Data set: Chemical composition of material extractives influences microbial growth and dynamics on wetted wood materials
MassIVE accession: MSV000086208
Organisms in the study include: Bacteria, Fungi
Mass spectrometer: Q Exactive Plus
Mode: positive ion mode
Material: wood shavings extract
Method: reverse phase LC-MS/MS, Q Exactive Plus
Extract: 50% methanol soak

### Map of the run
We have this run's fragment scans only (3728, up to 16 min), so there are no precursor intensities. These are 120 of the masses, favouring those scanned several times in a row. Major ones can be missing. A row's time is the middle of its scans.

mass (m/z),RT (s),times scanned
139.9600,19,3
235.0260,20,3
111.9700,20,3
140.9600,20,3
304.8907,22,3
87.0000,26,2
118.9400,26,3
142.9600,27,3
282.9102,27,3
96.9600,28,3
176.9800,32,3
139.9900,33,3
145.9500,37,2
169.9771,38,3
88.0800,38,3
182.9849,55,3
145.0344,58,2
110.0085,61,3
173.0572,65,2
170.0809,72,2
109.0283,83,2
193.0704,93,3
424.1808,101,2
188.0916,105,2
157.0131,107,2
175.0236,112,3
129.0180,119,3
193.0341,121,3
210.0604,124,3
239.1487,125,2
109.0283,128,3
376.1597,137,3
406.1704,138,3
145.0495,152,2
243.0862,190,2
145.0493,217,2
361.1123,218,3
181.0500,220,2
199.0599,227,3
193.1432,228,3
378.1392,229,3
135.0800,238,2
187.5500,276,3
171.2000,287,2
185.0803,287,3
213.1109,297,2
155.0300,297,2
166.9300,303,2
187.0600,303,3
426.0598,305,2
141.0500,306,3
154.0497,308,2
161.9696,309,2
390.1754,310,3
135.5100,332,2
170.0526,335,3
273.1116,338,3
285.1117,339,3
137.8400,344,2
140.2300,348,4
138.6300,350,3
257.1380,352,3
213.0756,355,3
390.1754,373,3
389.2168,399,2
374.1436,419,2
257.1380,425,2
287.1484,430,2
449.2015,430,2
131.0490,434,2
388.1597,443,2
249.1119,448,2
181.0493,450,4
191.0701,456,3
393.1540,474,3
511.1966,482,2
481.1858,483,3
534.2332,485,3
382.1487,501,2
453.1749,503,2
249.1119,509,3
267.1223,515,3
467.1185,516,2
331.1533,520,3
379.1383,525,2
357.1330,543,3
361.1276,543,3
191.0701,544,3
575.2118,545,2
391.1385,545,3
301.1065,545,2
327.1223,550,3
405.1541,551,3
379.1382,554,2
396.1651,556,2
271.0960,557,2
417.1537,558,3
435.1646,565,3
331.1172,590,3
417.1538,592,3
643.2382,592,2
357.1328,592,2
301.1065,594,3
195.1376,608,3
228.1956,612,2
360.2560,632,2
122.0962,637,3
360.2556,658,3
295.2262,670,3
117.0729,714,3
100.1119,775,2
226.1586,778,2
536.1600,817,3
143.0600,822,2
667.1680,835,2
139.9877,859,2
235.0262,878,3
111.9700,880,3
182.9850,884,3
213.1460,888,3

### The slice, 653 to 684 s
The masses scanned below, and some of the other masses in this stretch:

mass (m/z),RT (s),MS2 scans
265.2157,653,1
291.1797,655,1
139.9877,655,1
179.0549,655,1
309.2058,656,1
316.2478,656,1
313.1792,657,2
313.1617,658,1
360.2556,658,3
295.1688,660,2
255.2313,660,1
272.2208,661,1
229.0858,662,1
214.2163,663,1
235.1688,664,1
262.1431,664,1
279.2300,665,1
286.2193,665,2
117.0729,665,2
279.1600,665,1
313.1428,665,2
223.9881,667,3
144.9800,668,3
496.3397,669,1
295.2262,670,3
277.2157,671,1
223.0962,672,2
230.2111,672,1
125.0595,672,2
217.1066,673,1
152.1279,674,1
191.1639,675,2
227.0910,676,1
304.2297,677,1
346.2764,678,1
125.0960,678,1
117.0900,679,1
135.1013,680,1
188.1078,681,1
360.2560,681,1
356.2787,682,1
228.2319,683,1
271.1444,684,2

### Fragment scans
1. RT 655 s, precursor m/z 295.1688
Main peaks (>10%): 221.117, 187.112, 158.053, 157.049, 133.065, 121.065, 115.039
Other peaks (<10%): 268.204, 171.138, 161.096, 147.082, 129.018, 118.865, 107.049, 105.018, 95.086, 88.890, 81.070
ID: Ion formula probably C20H23O2+. Another ion of the same compound would help confirm this. Much of the strong signal is not assigned to this ion.

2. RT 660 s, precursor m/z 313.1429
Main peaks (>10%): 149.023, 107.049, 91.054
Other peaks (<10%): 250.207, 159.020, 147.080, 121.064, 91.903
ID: Likely formula C19H20O4 ([M+H]+, ion C19H21O4+).
Annotated peaks:
- 91.054 C7H7+
- 107.049 C7H7O+
- 121.064 C8H9O+ loss of C11H12O3
- 149.023 C8H5O3+ loss of C11H16O

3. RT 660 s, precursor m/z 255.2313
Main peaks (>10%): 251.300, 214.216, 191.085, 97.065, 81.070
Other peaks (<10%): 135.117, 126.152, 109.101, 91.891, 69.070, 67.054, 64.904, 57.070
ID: Likely formula C16H30O2 ([M+H]+, ion C16H31O2+). Much of the strong signal is not assigned to this ion.

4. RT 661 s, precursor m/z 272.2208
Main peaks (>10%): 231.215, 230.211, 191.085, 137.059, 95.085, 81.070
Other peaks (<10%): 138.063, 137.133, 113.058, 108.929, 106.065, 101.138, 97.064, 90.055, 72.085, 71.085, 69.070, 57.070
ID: Likely formula C15H29NO3 ([M+H]+, ion C15H30NO3+).
Annotated peaks:
- 57.070 C4H9+
- 69.070 C5H9+
- 71.085 C5H11+
- 81.070 C6H9+ loss of C9H21NO3
- 90.055 C3H8NO2+ loss of C12H22O
- 95.085 C7H11+ loss of C8H19NO3
- 97.064 C6H9O+ loss of C9H21NO2
- 106.065 C7H8N+
- 137.059 C8H9O2+
- 137.133 C10H17+ loss of C5H13NO3
- 230.211 C13H28NO2+ loss of C2H2O

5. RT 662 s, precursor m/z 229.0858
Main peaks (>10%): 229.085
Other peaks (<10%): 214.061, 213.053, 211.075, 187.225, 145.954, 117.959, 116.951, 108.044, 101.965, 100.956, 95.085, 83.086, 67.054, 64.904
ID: The ion is C14H13O3+. This scan alone may not settle the call.

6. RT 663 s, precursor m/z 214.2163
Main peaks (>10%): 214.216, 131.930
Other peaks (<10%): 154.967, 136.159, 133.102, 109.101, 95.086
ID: No formula scored well. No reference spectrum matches.

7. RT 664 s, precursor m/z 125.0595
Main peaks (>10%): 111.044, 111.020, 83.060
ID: Ion formula probably C7H9O2+. Possibly formed in the source.

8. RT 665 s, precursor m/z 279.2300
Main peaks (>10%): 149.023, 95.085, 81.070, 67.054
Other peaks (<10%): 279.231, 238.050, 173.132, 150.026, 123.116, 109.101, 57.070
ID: Ion formula probably C18H31O2+. Much of the strong signal is not assigned to this ion.

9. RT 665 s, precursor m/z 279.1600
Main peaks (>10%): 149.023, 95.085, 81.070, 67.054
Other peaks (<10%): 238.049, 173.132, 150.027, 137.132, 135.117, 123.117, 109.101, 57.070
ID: Likely formula C16H22O4 ([M+H]+, ion C16H23O4+).
Annotated peaks:
- 57.070 C4H9+
- 67.054 C5H7+
- 81.070 C6H9+ loss of C10H14O4
- 95.085 C7H11+ loss of C9H12O4
- 109.101 C8H13+ loss of C8H10O4
- 149.023 C8H5O3+ loss of C8H18O

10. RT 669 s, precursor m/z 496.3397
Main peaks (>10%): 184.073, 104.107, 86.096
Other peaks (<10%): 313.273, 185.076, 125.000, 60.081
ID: Lipid: LPC 16:0 (C24H50NO7P, [M+H]+). The spectrum gives chain length, not branching or attachment site.
Annotated peaks:
- 86.096 C5H12N+
- 104.107 C5H14NO+
- 184.073 C5H15NO4P+

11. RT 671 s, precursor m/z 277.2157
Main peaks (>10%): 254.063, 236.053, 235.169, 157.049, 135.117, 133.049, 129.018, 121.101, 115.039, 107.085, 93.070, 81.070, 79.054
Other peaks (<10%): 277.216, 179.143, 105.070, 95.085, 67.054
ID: The ion is C18H29O2+. Much of the strong signal is not assigned to this ion.

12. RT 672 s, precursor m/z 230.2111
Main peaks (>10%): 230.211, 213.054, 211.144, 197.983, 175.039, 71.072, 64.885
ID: Ion formula probably C13H28NO2+.

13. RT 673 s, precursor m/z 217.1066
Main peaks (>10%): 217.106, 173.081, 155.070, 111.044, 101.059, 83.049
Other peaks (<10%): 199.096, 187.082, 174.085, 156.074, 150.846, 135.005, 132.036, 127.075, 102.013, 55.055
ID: Tentatively Lactone G (AA-DEG), O=C1CCCCC(=O)OCCOCCO1 (C10H16O5, [M+H]+).
Annotated peaks:
- 55.055 C4H7+ loss of C6H10O5
- 83.049 C5H7O+ loss of C5H10O4
- 101.059 C5H9O2+ loss of C5H8O3
- 111.044 C6H7O2+ loss of C4H10O3
- 155.070 C8H11O3+ loss of C2H6O2
- 173.081 C8H13O4+ loss of C2H4O
- 217.106 C10H17O5+ precursor
Structure candidates for C10H16O5 [M+H]+, most likely first:
- Lactone G (AA-DEG), O=C1CCCCC(=O)OCCOCCO1 (61%)
- other (39%)

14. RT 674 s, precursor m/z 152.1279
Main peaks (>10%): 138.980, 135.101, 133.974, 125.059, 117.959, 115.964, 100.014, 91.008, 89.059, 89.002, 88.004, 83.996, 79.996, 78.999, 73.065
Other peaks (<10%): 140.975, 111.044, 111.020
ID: The ion is C6H18NO3+. Much of the strong signal is not assigned to this ion.

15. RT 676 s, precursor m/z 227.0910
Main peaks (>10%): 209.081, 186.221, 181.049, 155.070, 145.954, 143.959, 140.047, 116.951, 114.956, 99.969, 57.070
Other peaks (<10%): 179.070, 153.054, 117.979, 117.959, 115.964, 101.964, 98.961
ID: Likely formula C11H14O5 ([M+H]+, ion C11H15O5+). Much of the strong signal is not assigned to this ion.

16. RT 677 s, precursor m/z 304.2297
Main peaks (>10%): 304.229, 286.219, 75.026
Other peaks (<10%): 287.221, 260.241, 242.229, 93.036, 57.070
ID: Losses from the precursor: H2O to 286.219. Ranked ion formulas (unconfirmed): C16H34NO2S+ 0.53. Top candidate: [M+H]+ of C16H33NO2S. If C16H34NO2S+: fragment formulas: 286.219 C16H32NOS+, 75.026 C3H7S+. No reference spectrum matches.

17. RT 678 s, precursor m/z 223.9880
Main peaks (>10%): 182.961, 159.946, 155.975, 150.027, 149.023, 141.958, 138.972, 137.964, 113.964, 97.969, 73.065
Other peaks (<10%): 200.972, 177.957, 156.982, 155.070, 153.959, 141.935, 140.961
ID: Likely inorganic or metal-containing ion.

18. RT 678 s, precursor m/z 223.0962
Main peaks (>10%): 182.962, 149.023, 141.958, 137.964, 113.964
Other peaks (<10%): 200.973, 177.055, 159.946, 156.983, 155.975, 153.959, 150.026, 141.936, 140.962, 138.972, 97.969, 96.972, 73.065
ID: Tentatively Diethyl phthalate, CCOC(=O)c1ccccc1C(=O)OCC (C12H14O4, [M+H]+).
Annotated peaks:
- 73.065 C4H9O+ loss of C8H6O3
- 149.023 C8H5O3+ loss of C4H10O
- 177.055 C10H9O3+ loss of C2H6O
Structure candidates for C12H14O4 [M+H]+, most likely first:
- Diethyl phthalate, CCOC(=O)c1ccccc1C(=O)OCC (57%)
- other (43%)

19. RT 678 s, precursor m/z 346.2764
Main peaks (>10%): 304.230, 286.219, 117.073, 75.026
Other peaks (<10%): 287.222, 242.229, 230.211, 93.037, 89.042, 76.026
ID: Losses from the precursor: C3H6 to 304.230. Ranked ion formulas (unconfirmed): C19H40NO2S+ 0.68. Top candidate: [M+H]+ of C19H39NO2S. If C19H40NO2S+: fragment formulas: 304.230 C16H34NO2S+, 286.219 C16H32NOS+, 230.211 C13H28NO2+, 117.073 C6H13S+, 93.037 C3H9OS+, 75.026 C3H7S+. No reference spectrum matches.

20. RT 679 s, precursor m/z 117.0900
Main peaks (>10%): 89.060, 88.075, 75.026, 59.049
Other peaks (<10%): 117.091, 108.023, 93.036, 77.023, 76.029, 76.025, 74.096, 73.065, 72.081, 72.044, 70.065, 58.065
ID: Losses from the precursor: C2H4 to 89.060. Fragments with one fitting formula: 89.060 C4H9O2+, 88.075 C4H10NO+, 72.081 C4H10N+, 59.049 C3H7O+. No formula scored well. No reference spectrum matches.

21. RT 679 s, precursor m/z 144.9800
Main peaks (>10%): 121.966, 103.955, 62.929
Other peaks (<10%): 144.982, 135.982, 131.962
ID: Likely inorganic or metal-containing ion.

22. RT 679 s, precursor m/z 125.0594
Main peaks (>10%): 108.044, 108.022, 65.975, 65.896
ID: Likely formula C7H8O2 ([M+H]+, ion C7H9O2+).

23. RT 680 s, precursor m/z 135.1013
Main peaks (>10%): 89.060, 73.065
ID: Likely 2-(2-Ethoxyethoxy)ethanol, CCOCCOCCO (C6H14O3, [M+H]+).
Annotated peaks:
- 73.065 C4H9O+ (piece *CCOCC)
- 89.060 C4H9O2+ loss of C2H6O
Structure candidates for C6H14O3 [M+H]+, most likely first:
- 2-(2-Ethoxyethoxy)ethanol, CCOCCOCCO (80%)
- other (20%)

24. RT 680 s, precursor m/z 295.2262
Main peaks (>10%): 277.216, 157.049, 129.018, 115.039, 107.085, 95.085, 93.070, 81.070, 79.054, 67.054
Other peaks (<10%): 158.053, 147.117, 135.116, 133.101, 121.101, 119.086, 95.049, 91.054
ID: Ion formula probably C18H31O3+.
Annotated peaks:
- 67.054 C5H7+
- 79.054 C6H7+
- 81.070 C6H9+
- 91.054 C7H7+
- 93.070 C7H9+
- 95.049 C6H7O+
- 95.085 C7H11+
- 107.085 C8H11+ loss of C10H20O3
- 115.039 C5H7O3+ loss of C13H24
- 119.086 C9H11+ loss of C9H20O3
- 121.101 C9H13+ loss of C9H18O3
- 133.101 C10H13+ loss of C8H18O3
- 135.116 C10H15+ loss of C8H16O3
- 147.117 C11H15+ loss of C7H16O3
- 277.216 C18H29O2+ loss of H2O

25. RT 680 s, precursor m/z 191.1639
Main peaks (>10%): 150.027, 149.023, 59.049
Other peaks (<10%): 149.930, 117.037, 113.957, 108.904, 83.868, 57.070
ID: Likely formula C10H22O3 ([M+H]+, ion C10H23O3+). Much of the strong signal is not assigned to this ion.

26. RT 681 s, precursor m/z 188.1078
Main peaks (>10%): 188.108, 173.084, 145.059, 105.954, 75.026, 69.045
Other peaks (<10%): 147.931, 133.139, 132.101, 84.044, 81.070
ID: Fragments with one fitting formula: 84.044 C4H6NO+. No formula scored well. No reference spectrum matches.

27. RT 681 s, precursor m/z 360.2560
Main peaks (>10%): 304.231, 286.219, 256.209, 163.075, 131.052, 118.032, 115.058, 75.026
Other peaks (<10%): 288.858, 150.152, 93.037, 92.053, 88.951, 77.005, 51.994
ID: Ranked ion formulas (unconfirmed): C19H38NO3S+ 0.89. Top candidate: [M+H]+ of C19H37NO3S. If C19H38NO3S+: peaks explained: 304.231 C16H34NO2S+, 286.219 C16H32NOS+, 256.209 C15H30NS+, 163.075 C10H11O2+, 131.052 C6H11OS+, 118.032 C4H8NOS+, 115.058 C6H11S+, 93.037 C3H9OS+, 92.053 C3H10NS+, 77.005 C2H5OS+, 75.026 C3H7S+. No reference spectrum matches.

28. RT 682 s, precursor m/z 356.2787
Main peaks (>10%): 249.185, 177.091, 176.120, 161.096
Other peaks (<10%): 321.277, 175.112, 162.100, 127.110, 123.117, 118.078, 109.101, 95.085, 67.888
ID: Tentatively 1,4-bis(2-tert-butylperoxypropan-2-yl)benzene, CC(C)(C)OOC(C)(C)c1ccc(C(C)(C)OOC(C)(C)C)cc1 (C20H34O4, [M+NH4]+).
Annotated peaks:
- 95.085 C7H11+
- 109.101 C8H13+
- 161.096 C11H13O+
- 176.120 C12H16O+•
- 177.091 C11H13O2+
Structure candidates for C20H34O4 [M+NH4]+, most likely first:
- 1,4-bis(2-tert-butylperoxypropan-2-yl)benzene, CC(C)(C)OOC(C)(C)c1ccc(C(C)(C)OOC(C)(C)C)cc1 (56%)
- other (44%)

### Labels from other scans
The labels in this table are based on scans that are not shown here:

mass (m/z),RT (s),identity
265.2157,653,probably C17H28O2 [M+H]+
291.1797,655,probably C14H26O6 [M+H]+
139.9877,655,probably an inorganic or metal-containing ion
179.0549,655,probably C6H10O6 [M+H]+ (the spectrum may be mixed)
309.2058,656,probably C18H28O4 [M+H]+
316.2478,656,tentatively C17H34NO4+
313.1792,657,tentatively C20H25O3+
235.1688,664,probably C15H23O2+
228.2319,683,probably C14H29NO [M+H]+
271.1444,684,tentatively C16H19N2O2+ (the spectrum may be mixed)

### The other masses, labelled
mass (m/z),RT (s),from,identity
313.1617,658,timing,probably [M+Na]+ of the molecule that gives 291.1797 (C14H26O6)
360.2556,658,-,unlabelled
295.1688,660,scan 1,tentatively C20H23O2+ (the spectrum may be mixed)
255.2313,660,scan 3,probably C16H30O2 [M+H]+ (the spectrum may be mixed)
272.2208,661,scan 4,probably C15H29NO3 [M+H]+
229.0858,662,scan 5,probably C14H13O3+
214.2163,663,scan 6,unlabelled
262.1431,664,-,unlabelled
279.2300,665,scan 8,tentatively C18H31O2+ (the spectrum may be mixed)
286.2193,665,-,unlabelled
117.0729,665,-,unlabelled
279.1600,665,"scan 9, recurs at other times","probably C16H22O4 [M+H]+ (perhaps background, or a peak's tail)"
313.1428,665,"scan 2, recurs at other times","probably C19H20O4 [M+H]+ (perhaps background, or a peak's tail)"
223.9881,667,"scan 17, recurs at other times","probably an inorganic or metal-containing ion (perhaps background, or a peak's tail)"
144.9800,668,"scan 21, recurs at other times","probably an inorganic or metal-containing ion (perhaps background, or a peak's tail)"
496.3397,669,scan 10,"LPC 16:0, C24H50NO7P [M+H]+"
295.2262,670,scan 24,tentatively C18H31O3+
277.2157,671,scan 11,probably C18H29O2+ (the spectrum may be mixed)
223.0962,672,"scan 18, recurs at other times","tentatively Diethyl phthalate, C12H14O4 [M+H]+, usually a lab contaminant (perhaps background, or a peak's tail)"
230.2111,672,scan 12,tentatively C13H28NO2+
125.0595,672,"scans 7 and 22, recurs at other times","probably C7H8O2 [M+H]+ (perhaps background, or a peak's tail)"
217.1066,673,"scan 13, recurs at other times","tentatively Lactone G (AA-DEG), C10H16O5 [M+H]+, usually a lab contaminant (perhaps background, or a peak's tail)"
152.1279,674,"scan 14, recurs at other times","probably C6H18NO3+ (the spectrum may be mixed) (perhaps background, or a peak's tail)"
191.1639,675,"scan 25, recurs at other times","probably C10H22O3 [M+H]+ (the spectrum may be mixed) (perhaps background, or a peak's tail)"
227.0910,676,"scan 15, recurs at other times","probably C11H14O5 [M+H]+ (the spectrum may be mixed) (perhaps background, or a peak's tail)"
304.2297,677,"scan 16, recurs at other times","unlabelled (perhaps background, or a peak's tail)"
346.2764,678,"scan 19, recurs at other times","unlabelled (perhaps background, or a peak's tail)"
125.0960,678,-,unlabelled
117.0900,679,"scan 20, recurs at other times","unlabelled (perhaps background, or a peak's tail)"
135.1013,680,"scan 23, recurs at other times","likely 2-(2-Ethoxyethoxy)ethanol, C6H14O3 [M+H]+, usually a lab contaminant (perhaps background, or a peak's tail)"
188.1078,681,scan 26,unlabelled
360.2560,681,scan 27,unlabelled
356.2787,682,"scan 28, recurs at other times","tentatively 1,4-bis(2-tert-butylperoxypropan-2-yl)benzene, C20H34O4 [M+NH4]+, usually a lab contaminant (perhaps background, or a peak's tail)"

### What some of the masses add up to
- At 655 s, 2 masses probably come from one molecule, C14H26O6: 291.1797 [M+H]+ and 313.1617 [M+Na]+.